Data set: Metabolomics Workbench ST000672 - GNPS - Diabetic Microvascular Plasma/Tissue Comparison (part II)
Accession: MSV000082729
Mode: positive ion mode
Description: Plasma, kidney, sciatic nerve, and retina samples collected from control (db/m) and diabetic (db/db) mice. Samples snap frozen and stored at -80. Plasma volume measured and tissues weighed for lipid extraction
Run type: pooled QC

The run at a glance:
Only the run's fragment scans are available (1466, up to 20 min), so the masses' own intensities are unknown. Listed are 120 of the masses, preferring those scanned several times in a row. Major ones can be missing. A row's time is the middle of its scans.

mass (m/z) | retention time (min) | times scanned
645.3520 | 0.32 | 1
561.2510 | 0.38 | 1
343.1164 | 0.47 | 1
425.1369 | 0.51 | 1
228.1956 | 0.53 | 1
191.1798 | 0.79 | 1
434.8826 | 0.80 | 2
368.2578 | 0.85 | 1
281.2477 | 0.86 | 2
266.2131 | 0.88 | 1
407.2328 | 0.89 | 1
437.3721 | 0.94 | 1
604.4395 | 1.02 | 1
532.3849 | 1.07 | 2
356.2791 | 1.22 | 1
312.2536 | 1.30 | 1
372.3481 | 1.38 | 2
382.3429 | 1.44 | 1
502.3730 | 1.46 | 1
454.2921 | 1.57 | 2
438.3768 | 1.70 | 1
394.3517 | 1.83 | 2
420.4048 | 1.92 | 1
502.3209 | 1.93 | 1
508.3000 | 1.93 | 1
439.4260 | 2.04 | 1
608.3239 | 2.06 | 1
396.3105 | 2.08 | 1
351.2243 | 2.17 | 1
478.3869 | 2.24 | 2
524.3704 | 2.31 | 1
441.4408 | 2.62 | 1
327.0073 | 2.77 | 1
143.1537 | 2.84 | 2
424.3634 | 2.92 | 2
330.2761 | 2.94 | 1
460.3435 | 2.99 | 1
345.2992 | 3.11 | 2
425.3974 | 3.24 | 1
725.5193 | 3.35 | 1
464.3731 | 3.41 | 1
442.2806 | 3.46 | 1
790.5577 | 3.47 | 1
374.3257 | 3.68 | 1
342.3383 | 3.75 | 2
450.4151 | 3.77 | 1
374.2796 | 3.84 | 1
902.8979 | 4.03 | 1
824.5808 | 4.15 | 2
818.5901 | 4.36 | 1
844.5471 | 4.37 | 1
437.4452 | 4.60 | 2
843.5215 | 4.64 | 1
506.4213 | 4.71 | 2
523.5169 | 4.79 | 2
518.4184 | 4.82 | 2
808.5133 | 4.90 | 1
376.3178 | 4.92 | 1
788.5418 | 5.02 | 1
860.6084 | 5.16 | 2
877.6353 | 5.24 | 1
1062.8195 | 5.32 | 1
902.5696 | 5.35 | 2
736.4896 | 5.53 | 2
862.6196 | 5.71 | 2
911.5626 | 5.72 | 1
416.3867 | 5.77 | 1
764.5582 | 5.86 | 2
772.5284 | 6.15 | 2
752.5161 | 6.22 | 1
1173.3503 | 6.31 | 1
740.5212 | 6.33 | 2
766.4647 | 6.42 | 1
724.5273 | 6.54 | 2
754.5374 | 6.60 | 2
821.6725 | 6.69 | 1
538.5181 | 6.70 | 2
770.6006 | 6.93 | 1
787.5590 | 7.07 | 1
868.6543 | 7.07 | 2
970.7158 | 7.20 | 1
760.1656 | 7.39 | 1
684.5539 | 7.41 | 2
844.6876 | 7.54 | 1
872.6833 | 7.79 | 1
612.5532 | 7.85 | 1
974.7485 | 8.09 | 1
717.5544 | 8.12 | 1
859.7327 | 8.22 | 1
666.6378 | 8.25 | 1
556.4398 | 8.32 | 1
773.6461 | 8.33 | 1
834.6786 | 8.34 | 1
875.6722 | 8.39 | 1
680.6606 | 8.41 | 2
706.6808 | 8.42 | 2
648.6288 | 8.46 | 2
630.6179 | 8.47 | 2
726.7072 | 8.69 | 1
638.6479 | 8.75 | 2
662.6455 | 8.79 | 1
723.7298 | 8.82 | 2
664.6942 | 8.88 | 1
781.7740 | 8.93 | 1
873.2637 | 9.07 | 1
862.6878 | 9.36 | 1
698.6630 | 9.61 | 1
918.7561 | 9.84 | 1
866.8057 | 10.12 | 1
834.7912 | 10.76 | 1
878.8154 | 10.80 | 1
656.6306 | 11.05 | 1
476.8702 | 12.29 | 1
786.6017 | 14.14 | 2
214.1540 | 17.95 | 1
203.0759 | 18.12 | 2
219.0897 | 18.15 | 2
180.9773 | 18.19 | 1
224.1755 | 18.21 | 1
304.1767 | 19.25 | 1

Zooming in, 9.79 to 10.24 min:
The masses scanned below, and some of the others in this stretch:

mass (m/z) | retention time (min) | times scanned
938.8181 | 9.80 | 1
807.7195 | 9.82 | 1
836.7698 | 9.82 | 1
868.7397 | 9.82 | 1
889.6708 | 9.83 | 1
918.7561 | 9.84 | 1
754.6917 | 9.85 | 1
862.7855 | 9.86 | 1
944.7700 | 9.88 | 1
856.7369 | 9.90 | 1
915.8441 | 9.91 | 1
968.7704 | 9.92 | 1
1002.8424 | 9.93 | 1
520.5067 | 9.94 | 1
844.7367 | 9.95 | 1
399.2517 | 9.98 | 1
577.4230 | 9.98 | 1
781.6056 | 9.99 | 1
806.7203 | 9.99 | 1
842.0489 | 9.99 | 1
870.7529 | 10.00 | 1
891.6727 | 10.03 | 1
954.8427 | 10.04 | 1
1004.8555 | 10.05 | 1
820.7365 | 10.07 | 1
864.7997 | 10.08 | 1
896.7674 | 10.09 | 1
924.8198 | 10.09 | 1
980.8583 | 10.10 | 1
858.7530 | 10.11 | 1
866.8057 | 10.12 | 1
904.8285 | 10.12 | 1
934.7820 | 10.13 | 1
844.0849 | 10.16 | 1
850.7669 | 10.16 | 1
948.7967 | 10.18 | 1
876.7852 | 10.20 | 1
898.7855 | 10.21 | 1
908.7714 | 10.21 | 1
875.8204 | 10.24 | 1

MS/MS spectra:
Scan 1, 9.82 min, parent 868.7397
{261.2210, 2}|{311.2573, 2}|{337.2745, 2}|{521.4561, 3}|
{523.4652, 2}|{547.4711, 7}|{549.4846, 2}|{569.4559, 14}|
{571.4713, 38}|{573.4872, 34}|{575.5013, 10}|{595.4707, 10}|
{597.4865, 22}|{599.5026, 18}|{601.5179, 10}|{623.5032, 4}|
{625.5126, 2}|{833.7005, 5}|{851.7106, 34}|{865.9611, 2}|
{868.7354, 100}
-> triacylglycerol; TG 52:6; C55H94O6; [M+NH4]+.

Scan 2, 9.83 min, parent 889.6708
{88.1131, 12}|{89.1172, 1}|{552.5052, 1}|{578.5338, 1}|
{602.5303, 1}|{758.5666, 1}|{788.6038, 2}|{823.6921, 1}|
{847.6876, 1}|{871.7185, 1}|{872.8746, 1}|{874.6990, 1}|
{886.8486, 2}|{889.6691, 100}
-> Appears at about the same time as scan 1, and the two masses fit one molecule, C55H94O6, as [M+NH4]+ there and [M+K]+ here. That would make the ion C55H94KO6+.

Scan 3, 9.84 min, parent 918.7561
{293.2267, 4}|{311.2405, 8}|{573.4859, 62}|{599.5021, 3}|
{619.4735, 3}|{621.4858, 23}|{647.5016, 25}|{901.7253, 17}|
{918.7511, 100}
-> [M+NH4]+ of TG 56:9, C59H96O6 (rule-based lipid annotation). Sum composition; the individual chains are not resolved.

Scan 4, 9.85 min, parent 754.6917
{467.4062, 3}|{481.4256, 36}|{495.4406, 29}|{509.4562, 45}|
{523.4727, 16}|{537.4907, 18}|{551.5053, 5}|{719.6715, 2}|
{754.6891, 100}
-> Level 3: TG 43:0 | C46H88O6 | [M+NH4]+. Only the total of carbons and double bonds is known.

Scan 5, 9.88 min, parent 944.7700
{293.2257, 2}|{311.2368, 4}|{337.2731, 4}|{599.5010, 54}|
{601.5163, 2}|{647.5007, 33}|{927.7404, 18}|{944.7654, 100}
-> triacylglycerol; TG 58:10; C61H98O6; [M+NH4]+.

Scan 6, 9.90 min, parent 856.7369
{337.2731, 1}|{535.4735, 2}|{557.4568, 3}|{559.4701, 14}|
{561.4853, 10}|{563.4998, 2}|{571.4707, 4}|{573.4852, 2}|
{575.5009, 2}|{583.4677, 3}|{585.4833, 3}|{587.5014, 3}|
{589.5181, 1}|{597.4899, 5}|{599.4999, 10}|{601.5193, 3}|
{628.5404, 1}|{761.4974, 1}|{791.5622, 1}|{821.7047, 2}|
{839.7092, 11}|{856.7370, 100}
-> Level 3: TG 51:5 | C54H94O6 | [M+NH4]+.

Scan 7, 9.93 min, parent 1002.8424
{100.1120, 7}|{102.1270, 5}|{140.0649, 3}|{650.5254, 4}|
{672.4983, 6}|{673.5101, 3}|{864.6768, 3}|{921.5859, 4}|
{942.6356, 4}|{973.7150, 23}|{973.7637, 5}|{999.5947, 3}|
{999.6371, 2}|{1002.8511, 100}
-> Best ion formula, uncertain: C65H112NO6+. A better scan would help confirm this.

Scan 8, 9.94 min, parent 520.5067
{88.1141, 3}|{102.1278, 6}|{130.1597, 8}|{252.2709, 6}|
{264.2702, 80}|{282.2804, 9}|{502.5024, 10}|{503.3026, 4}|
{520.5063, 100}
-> Cer 18:1;O2/16:0, C34H67NO3, [M+H-H2O]+; ceramide by its class-specific fragments.

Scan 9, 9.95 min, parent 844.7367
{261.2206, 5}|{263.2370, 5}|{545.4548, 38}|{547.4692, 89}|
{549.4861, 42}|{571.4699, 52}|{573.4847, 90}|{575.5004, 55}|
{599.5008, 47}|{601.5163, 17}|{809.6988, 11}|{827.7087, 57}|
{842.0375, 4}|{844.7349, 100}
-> Level 3: TG 50:4 | C53H94O6 | [M+NH4]+.

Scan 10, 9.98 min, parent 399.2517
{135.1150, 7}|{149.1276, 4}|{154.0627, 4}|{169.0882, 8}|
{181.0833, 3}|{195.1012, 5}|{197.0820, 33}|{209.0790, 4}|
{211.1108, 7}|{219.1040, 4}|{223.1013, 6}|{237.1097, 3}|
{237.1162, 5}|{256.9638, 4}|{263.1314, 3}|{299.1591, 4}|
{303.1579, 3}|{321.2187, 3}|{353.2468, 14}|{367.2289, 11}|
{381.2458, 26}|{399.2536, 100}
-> Ion formula C25H35O4+; adduct and structure open.

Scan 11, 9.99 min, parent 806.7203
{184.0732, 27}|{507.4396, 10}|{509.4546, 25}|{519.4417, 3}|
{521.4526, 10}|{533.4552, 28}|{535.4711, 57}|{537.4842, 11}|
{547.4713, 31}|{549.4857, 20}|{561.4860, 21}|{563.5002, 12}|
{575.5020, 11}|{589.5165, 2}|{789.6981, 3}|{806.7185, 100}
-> Level 3: TG 47:2 | C50H92O6 | [M+NH4]+.

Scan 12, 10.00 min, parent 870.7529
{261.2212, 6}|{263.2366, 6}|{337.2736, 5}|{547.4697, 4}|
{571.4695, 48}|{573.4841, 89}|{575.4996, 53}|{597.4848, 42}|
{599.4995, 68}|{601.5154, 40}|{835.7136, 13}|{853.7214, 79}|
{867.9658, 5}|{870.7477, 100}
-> The ion is best explained as C55H100NO6+.

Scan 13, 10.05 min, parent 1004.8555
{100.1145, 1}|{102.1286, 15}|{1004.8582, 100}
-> Best ion formula, uncertain: C65H112NO6+. The selected precursor is its M+2 isotope peak. (p = 0.64)

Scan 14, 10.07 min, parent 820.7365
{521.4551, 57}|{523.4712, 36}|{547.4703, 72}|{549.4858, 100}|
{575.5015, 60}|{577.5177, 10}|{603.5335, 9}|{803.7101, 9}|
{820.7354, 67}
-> Lipid: TG 48:2 (C51H94O6, [M+NH4]+).

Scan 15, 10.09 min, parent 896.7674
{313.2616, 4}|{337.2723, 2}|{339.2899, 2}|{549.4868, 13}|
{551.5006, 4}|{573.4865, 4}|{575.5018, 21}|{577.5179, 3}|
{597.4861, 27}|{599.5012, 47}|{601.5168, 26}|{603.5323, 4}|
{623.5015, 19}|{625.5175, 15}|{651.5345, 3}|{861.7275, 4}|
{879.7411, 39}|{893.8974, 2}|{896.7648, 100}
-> Level 3: TG 54:6 | C57H98O6 | [M+NH4]+.

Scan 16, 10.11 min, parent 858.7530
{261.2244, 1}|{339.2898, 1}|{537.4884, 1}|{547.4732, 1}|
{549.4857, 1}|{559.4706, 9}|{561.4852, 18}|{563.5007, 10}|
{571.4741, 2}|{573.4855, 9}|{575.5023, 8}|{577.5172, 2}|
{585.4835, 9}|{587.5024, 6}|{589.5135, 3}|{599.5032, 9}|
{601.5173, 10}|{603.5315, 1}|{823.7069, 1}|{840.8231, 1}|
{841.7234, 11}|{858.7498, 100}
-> Lipid: TG 51:4 (C54H96O6, [M+NH4]+).

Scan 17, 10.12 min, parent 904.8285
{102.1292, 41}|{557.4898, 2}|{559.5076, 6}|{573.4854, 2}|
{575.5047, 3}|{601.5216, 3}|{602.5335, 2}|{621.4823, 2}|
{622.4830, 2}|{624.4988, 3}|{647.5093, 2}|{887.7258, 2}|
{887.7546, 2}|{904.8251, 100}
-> Best ion formula, uncertain: C57H110NO6+. A better scan would help confirm this.

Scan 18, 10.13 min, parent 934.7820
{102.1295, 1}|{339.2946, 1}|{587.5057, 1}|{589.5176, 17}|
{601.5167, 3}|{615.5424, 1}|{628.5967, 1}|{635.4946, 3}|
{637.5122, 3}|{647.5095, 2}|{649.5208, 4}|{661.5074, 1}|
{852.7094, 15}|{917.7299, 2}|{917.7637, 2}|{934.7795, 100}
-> Ion formula C60H104NO6+; adduct and structure open. (p = 0.99) Likely class: Glycerolipids.

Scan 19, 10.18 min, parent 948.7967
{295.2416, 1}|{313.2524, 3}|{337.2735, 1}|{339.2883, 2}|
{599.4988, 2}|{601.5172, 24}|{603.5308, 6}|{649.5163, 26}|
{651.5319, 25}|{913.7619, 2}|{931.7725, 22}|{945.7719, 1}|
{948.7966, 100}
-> triacylglycerol; TG 58:8; C61H102O6; [M+NH4]+. Only the total of carbons and double bonds is known.

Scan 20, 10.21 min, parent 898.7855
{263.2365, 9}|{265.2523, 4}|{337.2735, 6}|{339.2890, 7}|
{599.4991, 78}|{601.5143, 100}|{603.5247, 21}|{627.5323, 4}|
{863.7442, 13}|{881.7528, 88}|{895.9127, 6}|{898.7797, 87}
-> Formula only (level 4): ion C57H104NO6+; adduct uncertain.

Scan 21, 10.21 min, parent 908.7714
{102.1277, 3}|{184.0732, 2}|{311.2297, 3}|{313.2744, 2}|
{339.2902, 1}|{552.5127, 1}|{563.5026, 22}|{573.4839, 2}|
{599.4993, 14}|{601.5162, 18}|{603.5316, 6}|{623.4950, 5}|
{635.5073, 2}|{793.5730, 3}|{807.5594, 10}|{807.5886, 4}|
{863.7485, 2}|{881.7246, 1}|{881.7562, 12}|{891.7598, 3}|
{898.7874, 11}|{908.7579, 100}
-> Best ion formula, uncertain: C58H102NO6+. (p = 0.84) Likely class: Glycerolipids.

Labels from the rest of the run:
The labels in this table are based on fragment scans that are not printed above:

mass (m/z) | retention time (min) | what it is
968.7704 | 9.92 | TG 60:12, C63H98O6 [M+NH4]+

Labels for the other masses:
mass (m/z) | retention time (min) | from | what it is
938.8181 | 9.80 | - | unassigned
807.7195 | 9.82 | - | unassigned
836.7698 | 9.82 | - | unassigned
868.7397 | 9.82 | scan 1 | TG 52:6, C55H94O6 [M+NH4]+
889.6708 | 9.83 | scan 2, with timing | probably [M+K]+ of the molecule that gives 868.7397 (TG 52:6)
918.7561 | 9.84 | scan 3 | TG 56:9, C59H96O6 [M+NH4]+
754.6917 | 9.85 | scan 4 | TG 43:0, C46H88O6 [M+NH4]+
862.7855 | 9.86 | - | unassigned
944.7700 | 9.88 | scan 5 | TG 58:10, C61H98O6 [M+NH4]+
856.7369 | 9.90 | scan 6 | TG 51:5, C54H94O6 [M+NH4]+
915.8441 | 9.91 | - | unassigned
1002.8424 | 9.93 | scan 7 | tentatively C65H112NO6+
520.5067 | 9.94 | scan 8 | Cer 18:1;O2/16:0, C34H67NO3 [M+H-H2O]+
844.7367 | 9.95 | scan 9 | TG 50:4, C53H94O6 [M+NH4]+
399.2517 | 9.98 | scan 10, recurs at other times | probably C25H35O4+ (perhaps background, or a peak's tail)
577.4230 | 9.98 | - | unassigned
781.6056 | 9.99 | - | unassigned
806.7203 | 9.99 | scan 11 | TG 47:2, C50H92O6 [M+NH4]+
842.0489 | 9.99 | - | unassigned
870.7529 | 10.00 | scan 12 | C55H100NO6+
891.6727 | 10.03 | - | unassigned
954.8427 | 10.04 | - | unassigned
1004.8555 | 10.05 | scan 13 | perhaps an isotope peak of C65H112NO6+
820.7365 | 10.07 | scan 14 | TG 48:2, C51H94O6 [M+NH4]+
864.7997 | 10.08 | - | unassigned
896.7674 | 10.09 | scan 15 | TG 54:6, C57H98O6 [M+NH4]+
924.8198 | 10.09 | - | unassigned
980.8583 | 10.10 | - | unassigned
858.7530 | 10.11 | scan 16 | TG 51:4, C54H96O6 [M+NH4]+
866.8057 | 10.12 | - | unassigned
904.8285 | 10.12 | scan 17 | tentatively C57H110NO6+
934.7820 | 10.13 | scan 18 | C60H104NO6+
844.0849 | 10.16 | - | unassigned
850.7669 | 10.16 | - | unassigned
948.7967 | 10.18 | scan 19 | TG 58:8, C61H102O6 [M+NH4]+
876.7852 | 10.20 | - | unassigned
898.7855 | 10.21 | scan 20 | C57H104NO6+
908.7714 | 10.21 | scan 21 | tentatively C58H102NO6+
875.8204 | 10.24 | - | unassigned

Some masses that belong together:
- At 9.82 min, 2 masses probably come from one molecule, TG 52:6 (C55H94O6): 868.7397 [M+NH4]+ and 889.6708 [M+K]+.